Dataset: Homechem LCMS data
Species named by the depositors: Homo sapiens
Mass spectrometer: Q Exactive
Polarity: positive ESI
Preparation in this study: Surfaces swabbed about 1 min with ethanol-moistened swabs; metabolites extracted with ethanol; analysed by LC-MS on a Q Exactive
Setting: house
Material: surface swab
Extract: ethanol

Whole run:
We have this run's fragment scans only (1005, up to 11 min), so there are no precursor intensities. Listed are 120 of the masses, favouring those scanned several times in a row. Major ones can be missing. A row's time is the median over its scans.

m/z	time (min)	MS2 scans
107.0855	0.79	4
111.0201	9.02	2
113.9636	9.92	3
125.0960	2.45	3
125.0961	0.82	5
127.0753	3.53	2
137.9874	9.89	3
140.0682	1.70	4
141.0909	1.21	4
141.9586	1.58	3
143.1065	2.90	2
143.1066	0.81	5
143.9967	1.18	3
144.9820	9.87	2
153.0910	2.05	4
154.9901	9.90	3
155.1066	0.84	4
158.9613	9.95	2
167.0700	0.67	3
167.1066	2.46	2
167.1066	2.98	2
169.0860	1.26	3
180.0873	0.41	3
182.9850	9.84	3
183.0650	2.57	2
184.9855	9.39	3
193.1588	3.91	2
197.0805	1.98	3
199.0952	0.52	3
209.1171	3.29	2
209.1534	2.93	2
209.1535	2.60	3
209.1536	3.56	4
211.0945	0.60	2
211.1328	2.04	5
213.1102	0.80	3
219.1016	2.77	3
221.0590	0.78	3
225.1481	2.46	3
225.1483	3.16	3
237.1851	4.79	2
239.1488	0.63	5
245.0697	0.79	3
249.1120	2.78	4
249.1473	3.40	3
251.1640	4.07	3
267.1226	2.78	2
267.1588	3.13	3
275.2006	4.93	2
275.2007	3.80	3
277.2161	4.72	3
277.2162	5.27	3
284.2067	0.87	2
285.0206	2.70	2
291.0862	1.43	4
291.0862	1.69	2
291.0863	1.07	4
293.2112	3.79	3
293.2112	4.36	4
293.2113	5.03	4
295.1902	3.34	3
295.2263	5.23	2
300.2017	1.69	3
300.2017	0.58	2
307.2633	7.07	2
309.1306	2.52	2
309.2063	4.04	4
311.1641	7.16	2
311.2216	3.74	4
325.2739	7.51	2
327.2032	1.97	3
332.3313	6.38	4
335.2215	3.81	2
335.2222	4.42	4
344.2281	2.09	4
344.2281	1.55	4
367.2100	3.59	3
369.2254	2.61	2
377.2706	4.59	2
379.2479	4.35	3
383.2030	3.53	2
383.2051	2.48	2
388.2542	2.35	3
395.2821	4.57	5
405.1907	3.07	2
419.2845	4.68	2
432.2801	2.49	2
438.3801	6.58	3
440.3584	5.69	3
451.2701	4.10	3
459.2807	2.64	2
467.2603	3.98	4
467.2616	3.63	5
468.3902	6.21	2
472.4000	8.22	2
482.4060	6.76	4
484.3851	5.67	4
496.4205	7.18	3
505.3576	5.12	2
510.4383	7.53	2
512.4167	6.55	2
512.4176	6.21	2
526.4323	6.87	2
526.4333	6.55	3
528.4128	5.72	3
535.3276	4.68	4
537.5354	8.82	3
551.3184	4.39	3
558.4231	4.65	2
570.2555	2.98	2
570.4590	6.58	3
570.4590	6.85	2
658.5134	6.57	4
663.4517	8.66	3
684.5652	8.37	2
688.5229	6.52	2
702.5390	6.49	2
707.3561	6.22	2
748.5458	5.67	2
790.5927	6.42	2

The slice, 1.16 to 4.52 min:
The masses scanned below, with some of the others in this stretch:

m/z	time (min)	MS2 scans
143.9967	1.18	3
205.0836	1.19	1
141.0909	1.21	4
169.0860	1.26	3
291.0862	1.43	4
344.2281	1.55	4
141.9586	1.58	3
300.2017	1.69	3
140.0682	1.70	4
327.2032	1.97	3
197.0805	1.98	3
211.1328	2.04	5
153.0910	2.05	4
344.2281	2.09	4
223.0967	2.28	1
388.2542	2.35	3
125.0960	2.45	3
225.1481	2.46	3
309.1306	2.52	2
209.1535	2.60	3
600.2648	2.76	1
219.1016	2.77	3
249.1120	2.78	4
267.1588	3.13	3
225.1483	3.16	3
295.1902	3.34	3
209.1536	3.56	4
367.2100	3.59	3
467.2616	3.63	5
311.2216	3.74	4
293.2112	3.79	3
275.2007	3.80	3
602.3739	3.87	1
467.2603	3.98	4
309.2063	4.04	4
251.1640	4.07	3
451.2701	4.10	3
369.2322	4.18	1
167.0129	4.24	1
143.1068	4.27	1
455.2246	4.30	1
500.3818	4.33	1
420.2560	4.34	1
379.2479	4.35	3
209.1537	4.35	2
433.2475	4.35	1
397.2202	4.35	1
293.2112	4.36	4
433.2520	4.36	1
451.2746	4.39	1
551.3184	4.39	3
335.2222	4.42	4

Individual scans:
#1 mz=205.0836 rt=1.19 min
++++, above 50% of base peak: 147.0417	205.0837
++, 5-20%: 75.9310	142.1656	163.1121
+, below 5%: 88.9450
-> The ion is C10H14NaO3+. Confidence 0.92.
Assigned peaks:
205.0837 = precursor
147.0417 = C7H8NaO2+ loss of C3H6O

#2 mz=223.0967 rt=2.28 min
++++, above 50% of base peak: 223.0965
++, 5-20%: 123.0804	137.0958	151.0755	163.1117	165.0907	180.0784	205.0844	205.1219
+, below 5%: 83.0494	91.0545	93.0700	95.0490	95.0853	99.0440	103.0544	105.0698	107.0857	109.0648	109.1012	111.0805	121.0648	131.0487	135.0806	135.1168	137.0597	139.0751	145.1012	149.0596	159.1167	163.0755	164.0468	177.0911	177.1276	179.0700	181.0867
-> The ion is C12H15O4+. Confidence 0.92.
Assigned peaks:
223.0965 = precursor
181.0867 = C10H13O3+ loss of C2H2O
180.0784 = C10H12O3+•
179.0700 = C10H11O3+ loss of C2H4O
177.0911 = C11H13O2+ loss of CH2O2
165.0907 = C10H13O2+ loss of C2H2O2
164.0468 = C9H8O3+•
163.0755 = C10H11O2+ loss of C2H4O2
151.0755 = C9H11O2+ loss of C3H4O2
149.0596 = C9H9O2+ loss of C3H6O2
145.1012 = C11H13+ loss of CH2O4
139.0751 = C8H11O2+ loss of C4H4O2
137.0958 = C9H13O+ loss of C3H2O3
137.0597 = C8H9O2+ loss of C4H6O2
135.1168 = C10H15+ loss of C2O4
135.0806 = C9H11O+ loss of C3H4O3
131.0487 = C9H7O+ loss of C3H8O3
123.0804 = C8H11O+
121.0648 = C8H9O+
111.0805 = C7H11O+
109.1012 = C8H13+
109.0648 = C7H9O+
107.0857 = C8H11+
105.0698 = C8H9+
103.0544 = C8H7+
99.0440 = C5H7O2+
95.0853 = C7H11+
95.0490 = C6H7O+
93.0700 = C7H9+
91.0545 = C7H7+
83.0494 = C5H7O+

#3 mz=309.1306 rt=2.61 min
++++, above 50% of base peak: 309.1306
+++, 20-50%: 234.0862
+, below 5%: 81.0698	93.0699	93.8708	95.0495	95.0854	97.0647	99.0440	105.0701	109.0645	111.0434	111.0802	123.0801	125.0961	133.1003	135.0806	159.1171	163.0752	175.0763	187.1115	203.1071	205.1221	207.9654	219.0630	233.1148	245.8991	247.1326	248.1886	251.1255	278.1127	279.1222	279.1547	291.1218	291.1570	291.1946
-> Likely formula C14H22O6 ([M+Na]+, ion C14H22NaO6+). Confidence 0.95. Likely class: Benzene and substituted derivatives.
Candidates for C14H22O6 [M+Na]+, with the chance of each:
COc1cc(CCCO)cc(OC)c1OC(CO)CO 0.52
something else 0.48
Assigned peaks:
309.1306 = precursor
251.1255 = C12H20NaO4+ loss of C2H2O2
234.0862 = C11H15NaO4+•
219.0630 = C10H12NaO4+ loss of C4H10O2
205.1221 = C13H17O2+
135.0806 = C9H11O+

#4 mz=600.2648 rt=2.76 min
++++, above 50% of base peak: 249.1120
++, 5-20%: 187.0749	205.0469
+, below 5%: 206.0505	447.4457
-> [M+NH4]+ of C28H38O13; probably Lyoniresinol 9'-glucoside, COc1cc(C2c3c(cc(OC)c(O)c3OC)CC(CO)C2COC2OC(CO)C(O)C(O)C2O)cc(OC)c1O or a near isomer. Confidence 0.83. Likely class: Lignan glycosides.
Candidates for C28H38O13 [M+NH4]+, with the chance of each:
Lyoniresinol 9'-glucoside, COc1cc(C2c3c(cc(OC)c(O)c3OC)CC(CO)C2COC2OC(CO)C(O)C(O)C2O)cc(OC)c1O 0.48
COc1cc(C2c3c(cc(OC)c(OC)c3O)CC(COC3OC(CO)C(O)C(O)C3O)C2CO)cc(O)c1OC 0.11
COc1cc(C2c3c(cc(OC)c(OC)c3O)CC(CO)C2COC2OC(CO)C(O)C(O)C2O)cc(OC)c1O 0.08
COc1cc(C2c3cc(OC)c(OC4OC(CO)C(O)C(O)C4O)c(OC)c3CC(CO)C2CO)cc(OC)c1O 0.05
COc1cc(C2c3cc(OC)c(O)c(OC)c3CC(CO)C2COC2OC(CO)C(O)C(O)C2O)cc(OC)c1O 0.04
something else 0.24
Assigned peaks:
249.1120 = C14H17O4+
187.0749 = C12H11O2+

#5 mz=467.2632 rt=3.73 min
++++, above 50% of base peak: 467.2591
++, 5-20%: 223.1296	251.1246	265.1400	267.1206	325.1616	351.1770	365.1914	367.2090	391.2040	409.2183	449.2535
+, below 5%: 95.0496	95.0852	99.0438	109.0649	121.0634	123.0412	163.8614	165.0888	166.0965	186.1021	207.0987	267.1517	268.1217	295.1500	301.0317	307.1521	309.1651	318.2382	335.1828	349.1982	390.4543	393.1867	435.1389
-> Likely formula C23H40O8 ([M+Na]+, ion C23H40NaO8+). Confidence 0.94.
Assigned peaks:
467.2591 = precursor
409.2183 = C20H34NaO7+ loss of C3H6O
367.2090 = C18H32NaO6+
351.1770 = C17H28NaO6+
349.1982 = C18H30NaO5+
335.1828 = C17H28NaO5+
325.1616 = C15H26NaO6+
307.1521 = C15H24NaO5+
267.1206 = C12H20NaO5+
251.1246 = C12H20NaO4+
223.1296 = C11H20NaO3+
207.0987 = C10H16NaO3+
186.1021 = C11H15NaO+•
165.0888 = C8H14NaO2+
123.0412 = C5H8NaO2+
121.0634 = C6H10NaO+
109.0649 = C7H9O+
99.0438 = C5H7O2+
95.0852 = C7H11+
95.0496 = C6H7O+

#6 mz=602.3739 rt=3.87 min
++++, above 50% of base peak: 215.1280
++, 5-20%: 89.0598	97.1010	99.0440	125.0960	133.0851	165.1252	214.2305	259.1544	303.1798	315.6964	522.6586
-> Likely formula C27H52O13 ([M+NH4]+, ion C27H56NO13+). Confidence 0.96.
Candidates for C27H52O13 [M+NH4]+, with the chance of each:
O=C(O)CCCCCCCC(=O)OCCOCCOCCOCCOCCOCCOCCOCCOCCO (in silico) 0.15
O=C(CCCCCCCC(=O)OCCOCCOCCOCCOCCO)OCCOCCOCCOCCO (in silico) 0.07
something else 0.78
Assigned peaks:
303.1798 = C15H27O6+
259.1544 = C13H23O5+
215.1280 = C11H19O4+
133.0851 = C6H13O3+
125.0960 = C8H13O+
99.0440 = C5H7O2+
97.1010 = C7H13+
89.0598 = C4H9O2+

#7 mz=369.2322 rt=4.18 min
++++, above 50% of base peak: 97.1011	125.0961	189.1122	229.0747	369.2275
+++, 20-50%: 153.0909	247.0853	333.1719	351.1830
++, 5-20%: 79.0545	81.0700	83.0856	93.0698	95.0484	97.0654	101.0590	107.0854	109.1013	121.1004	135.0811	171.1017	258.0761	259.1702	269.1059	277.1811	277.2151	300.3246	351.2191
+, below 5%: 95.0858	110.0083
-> By mass alone: 125.0961 C8H13O+, 109.1013 C8H13+, 107.0854 C8H11+, 97.1011 C7H13+, 95.0858 C7H11+, 93.0698 C7H9+, 83.0856 C6H11+, 81.0700 C6H9+, 79.0545 C6H7+.

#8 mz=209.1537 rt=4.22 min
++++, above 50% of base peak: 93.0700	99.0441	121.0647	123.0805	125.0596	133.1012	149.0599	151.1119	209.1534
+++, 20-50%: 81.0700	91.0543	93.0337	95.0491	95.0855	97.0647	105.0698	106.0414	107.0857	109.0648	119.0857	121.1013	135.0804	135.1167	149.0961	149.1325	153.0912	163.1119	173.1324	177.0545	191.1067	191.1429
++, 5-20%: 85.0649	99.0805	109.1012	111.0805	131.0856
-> Likely formula C13H20O2 ([M+H]+, ion C13H21O2+). Confidence 0.90.
Candidates for C13H20O2 [M+H]+, with the chance of each:
hydroxy-beta-ionone, CC(=O)C=CC1=C(C)CC(O)CC1(C)C 0.06
CC(=O)C=CC12OC1(C)CCCC2(C)C 0.04
something else 0.90
Assigned peaks:
209.1534 = precursor
191.1429 = C13H19O+ loss of H2O
173.1324 = C13H17+ loss of 2 H2O
163.1119 = C11H15O+ loss of C2H6O
153.0912 = C9H13O2+ loss of C4H8
151.1119 = C10H15O+ loss of C3H6O
149.1325 = C11H17+ loss of C2H4O2
149.0961 = C10H13O+ loss of C3H8O
135.1167 = C10H15+ loss of C3H6O2
135.0804 = C9H11O+ loss of C4H10O
133.1012 = C10H13+ loss of C3H8O2
131.0856 = C10H11+
125.0596 = C7H9O2+ loss of C6H12
123.0805 = C8H11O+ loss of C5H10O
121.1013 = C9H13+ loss of C4H8O2
121.0647 = C8H9O+ loss of C5H12O
119.0857 = C9H11+ loss of C4H10O2
111.0805 = C7H11O+ loss of C6H10O
109.1012 = C8H13+
109.0648 = C7H9O+
107.0857 = C8H11+
106.0414 = C7H6O+•
105.0698 = C8H9+
99.0805 = C6H11O+
99.0441 = C5H7O2+
97.0647 = C6H9O+
95.0855 = C7H11+
95.0491 = C6H7O+
93.0700 = C7H9+
93.0337 = C6H5O+
91.0543 = C7H7+
85.0649 = C5H9O+
81.0700 = C6H9+

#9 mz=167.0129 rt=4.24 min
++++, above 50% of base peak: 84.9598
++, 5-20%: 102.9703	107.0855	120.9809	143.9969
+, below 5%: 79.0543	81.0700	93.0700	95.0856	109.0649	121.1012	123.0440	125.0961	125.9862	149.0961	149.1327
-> Likely calcium adduct ion: CaC5H7N2O2+. Confidence 0.76.

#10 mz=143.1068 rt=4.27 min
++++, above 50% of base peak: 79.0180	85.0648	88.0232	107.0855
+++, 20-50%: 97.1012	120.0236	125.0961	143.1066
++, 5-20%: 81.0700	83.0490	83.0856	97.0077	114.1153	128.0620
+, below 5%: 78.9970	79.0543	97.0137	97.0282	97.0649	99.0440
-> Likely formula C8H14O2 ([M+H]+, ion C8H15O2+). Confidence 0.90.
Candidates for C8H14O2 [M+H]+, with the chance of each:
octane-2,7-dione, CC(=O)CCCCC(C)=O 0.08
3-methylheptane-2,6-dione, CC(=O)CCC(C)C(C)=O 0.04
2-methyl-6-oxoheptanal, CC(=O)CCCC(C)C=O 0.03
something else 0.85
Assigned peaks:
143.1066 = precursor
125.0961 = C8H13O+ loss of H2O
107.0855 = C8H11+ loss of 2 H2O
97.1012 = C7H13+ loss of CH2O2
85.0648 = C5H9O+ loss of C3H6O
83.0856 = C6H11+ loss of C2H4O2
83.0490 = C5H7O+ loss of C3H8O
81.0700 = C6H9+ loss of C2H6O2
79.0543 = C6H7+

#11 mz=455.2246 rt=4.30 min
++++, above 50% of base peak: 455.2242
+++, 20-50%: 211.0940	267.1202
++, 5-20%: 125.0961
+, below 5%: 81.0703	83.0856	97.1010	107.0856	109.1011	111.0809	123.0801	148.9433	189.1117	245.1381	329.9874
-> Ion formula probably C21H36NaO9+.
Assigned peaks:
455.2242 = precursor
267.1202 = C12H20NaO5+
245.1381 = C12H21O5+
211.0940 = C9H16NaO4+
189.1117 = C9H17O4+
125.0961 = C8H13O+
123.0801 = C8H11O+
111.0809 = C7H11O+
109.1011 = C8H13+
107.0856 = C8H11+
97.1010 = C7H13+
83.0856 = C6H11+
81.0703 = C6H9+

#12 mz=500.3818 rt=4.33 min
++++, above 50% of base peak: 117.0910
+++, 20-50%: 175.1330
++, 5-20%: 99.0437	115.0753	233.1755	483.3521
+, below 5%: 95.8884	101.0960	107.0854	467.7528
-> [M+NH4]+ of C24H50O9, probably PPG (8), CC(O)COC(C)COC(C)COC(C)COC(C)COC(C)COC(C)COC(C)CO. Confidence 0.76. Likely class: Organooxygen compounds.
Candidates for C24H50O9 [M+NH4]+, with the chance of each:
PPG (8), CC(O)COC(C)COC(C)COC(C)COC(C)COC(C)COC(C)COC(C)CO 0.76
OCCCOCCCOCCCOCCCOCCCOCCCOCCCOCCCO 0.05
CC(O)COC(C)COC(C)COC(C)COCC(C)OCC(C)OCC(C)OCC(C)O 0.04
something else 0.15
Assigned peaks:
483.3521 = C24H51O9+ loss of NH3
233.1755 = C12H25O4+
175.1330 = C9H19O3+
117.0910 = C6H13O2+
115.0753 = C6H11O2+
107.0854 = C8H11+
101.0960 = C6H13O+
99.0437 = C5H7O2+

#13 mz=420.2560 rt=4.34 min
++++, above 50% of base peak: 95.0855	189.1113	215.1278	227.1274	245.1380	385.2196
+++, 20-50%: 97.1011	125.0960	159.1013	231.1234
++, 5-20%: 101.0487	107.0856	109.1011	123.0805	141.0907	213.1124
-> Mass differences fit H2O + NH3 to 385.2196. Formula candidates: C18H39NNaO8+, score 0.84. The first would be C18H39NO8 as [M+Na]+. Under C18H39NNaO8+: assigned product ions: 231.1234 C11H19O5+, 227.1274 C12H19O4+, 215.1278 C11H19O4+, 213.1124 C11H17O4+, 189.1113 C9H17O4+, 159.1013 C8H15O3+, 141.0907 C8H13O2+, 125.0960 C8H13O+, 123.0805 C8H11O+, 109.1011 C8H13+, 107.0856 C8H11+, 97.1011 C7H13+, 95.0855 C7H11+.

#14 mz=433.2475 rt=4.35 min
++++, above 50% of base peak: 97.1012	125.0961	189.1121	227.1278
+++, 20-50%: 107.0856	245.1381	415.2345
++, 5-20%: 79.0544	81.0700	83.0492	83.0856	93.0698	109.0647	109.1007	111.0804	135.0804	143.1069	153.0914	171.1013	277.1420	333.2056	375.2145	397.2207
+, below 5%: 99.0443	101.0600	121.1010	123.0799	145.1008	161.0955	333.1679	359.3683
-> Likely magnesium adduct ion: MgC18H39N3O5S+. Confidence 0.54.

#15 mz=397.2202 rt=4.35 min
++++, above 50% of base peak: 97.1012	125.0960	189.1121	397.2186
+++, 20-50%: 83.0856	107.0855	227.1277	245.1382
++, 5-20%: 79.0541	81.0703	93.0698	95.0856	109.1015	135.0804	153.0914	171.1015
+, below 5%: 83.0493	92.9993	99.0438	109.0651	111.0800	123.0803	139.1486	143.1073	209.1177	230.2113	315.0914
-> By mass alone: 171.1015 C9H15O3+, 153.0914 C9H13O2+, 135.0804 C9H11O+, 125.0960 C8H13O+, 109.1015 C8H13+, 107.0855 C8H11+, 97.1012 C7H13+, 95.0856 C7H11+, 93.0698 C7H9+, 83.0856 C6H11+, 81.0703 C6H9+, 79.0541 C6H7+.

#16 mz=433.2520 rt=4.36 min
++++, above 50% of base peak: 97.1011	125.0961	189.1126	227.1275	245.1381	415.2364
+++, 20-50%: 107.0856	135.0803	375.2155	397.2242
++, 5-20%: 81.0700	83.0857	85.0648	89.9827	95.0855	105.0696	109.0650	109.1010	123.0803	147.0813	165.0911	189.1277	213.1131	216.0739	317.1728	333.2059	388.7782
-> By mass alone: 165.0911 C10H13O2+, 135.0803 C9H11O+, 125.0961 C8H13O+, 123.0803 C8H11O+, 109.1010 C8H13+, 109.0650 C7H9O+, 107.0856 C8H11+, 105.0696 C8H9+, 97.1011 C7H13+, 95.0855 C7H11+, 85.0648 C5H9O+, 83.0857 C6H11+, 81.0700 C6H9+.

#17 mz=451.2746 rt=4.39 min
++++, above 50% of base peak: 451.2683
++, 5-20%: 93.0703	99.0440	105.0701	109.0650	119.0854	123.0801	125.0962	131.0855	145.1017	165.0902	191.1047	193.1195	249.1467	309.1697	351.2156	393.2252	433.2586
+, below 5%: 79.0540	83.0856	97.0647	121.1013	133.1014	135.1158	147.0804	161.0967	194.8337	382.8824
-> Ion formula probably C21H40NO9+.

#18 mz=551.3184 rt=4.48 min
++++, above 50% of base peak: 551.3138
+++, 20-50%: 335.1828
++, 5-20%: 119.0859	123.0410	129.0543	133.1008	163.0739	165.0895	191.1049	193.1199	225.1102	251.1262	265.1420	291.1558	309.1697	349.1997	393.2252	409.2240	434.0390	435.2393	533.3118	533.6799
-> By mass alone: 133.1008 C10H13+, 129.0543 C6H9O3+, 119.0859 C9H11+.

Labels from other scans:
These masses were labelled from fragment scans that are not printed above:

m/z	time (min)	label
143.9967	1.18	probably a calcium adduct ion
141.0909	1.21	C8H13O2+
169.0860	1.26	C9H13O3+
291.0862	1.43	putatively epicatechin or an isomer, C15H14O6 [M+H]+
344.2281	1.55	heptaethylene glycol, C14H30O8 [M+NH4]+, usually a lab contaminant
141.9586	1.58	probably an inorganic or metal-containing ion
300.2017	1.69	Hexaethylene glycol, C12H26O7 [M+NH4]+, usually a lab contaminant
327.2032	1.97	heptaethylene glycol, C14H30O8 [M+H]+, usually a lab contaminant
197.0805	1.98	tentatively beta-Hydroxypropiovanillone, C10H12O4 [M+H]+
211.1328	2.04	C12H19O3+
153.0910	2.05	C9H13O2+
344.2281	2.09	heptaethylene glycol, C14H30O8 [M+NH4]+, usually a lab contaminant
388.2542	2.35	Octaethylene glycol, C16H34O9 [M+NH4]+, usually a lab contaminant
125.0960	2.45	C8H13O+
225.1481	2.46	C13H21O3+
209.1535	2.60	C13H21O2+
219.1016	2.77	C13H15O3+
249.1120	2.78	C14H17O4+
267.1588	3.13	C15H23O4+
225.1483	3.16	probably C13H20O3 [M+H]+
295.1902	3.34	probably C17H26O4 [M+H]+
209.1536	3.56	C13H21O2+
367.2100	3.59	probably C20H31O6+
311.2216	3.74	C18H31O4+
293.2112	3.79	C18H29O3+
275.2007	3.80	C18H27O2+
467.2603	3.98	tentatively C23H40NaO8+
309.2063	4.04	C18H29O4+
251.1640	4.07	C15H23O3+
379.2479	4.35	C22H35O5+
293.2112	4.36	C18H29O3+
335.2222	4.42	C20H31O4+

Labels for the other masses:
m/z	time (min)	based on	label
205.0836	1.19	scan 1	C10H14NaO3+
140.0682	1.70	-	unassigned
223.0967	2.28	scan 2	C12H15O4+
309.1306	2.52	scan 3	probably C14H22O6 [M+Na]+
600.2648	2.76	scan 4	likely Lyoniresinol 9'-glucoside or an isomer, C28H38O13 [M+NH4]+
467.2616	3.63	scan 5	probably C23H40O8 [M+Na]+
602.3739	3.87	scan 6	probably C27H52O13 [M+NH4]+
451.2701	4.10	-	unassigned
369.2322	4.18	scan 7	unassigned
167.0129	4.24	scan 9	probably a calcium adduct ion
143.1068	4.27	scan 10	probably C8H14O2 [M+H]+
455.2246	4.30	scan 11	tentatively C21H36NaO9+
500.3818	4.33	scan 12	likely PPG (8), C24H50O9 [M+NH4]+, usually a lab contaminant
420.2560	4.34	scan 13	unassigned
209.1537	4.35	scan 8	probably C13H20O2 [M+H]+
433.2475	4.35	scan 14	probably a magnesium adduct ion
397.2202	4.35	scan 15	unassigned
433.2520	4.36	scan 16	unassigned
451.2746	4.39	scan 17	perhaps an isotope peak of C21H40NO9+
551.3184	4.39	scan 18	unassigned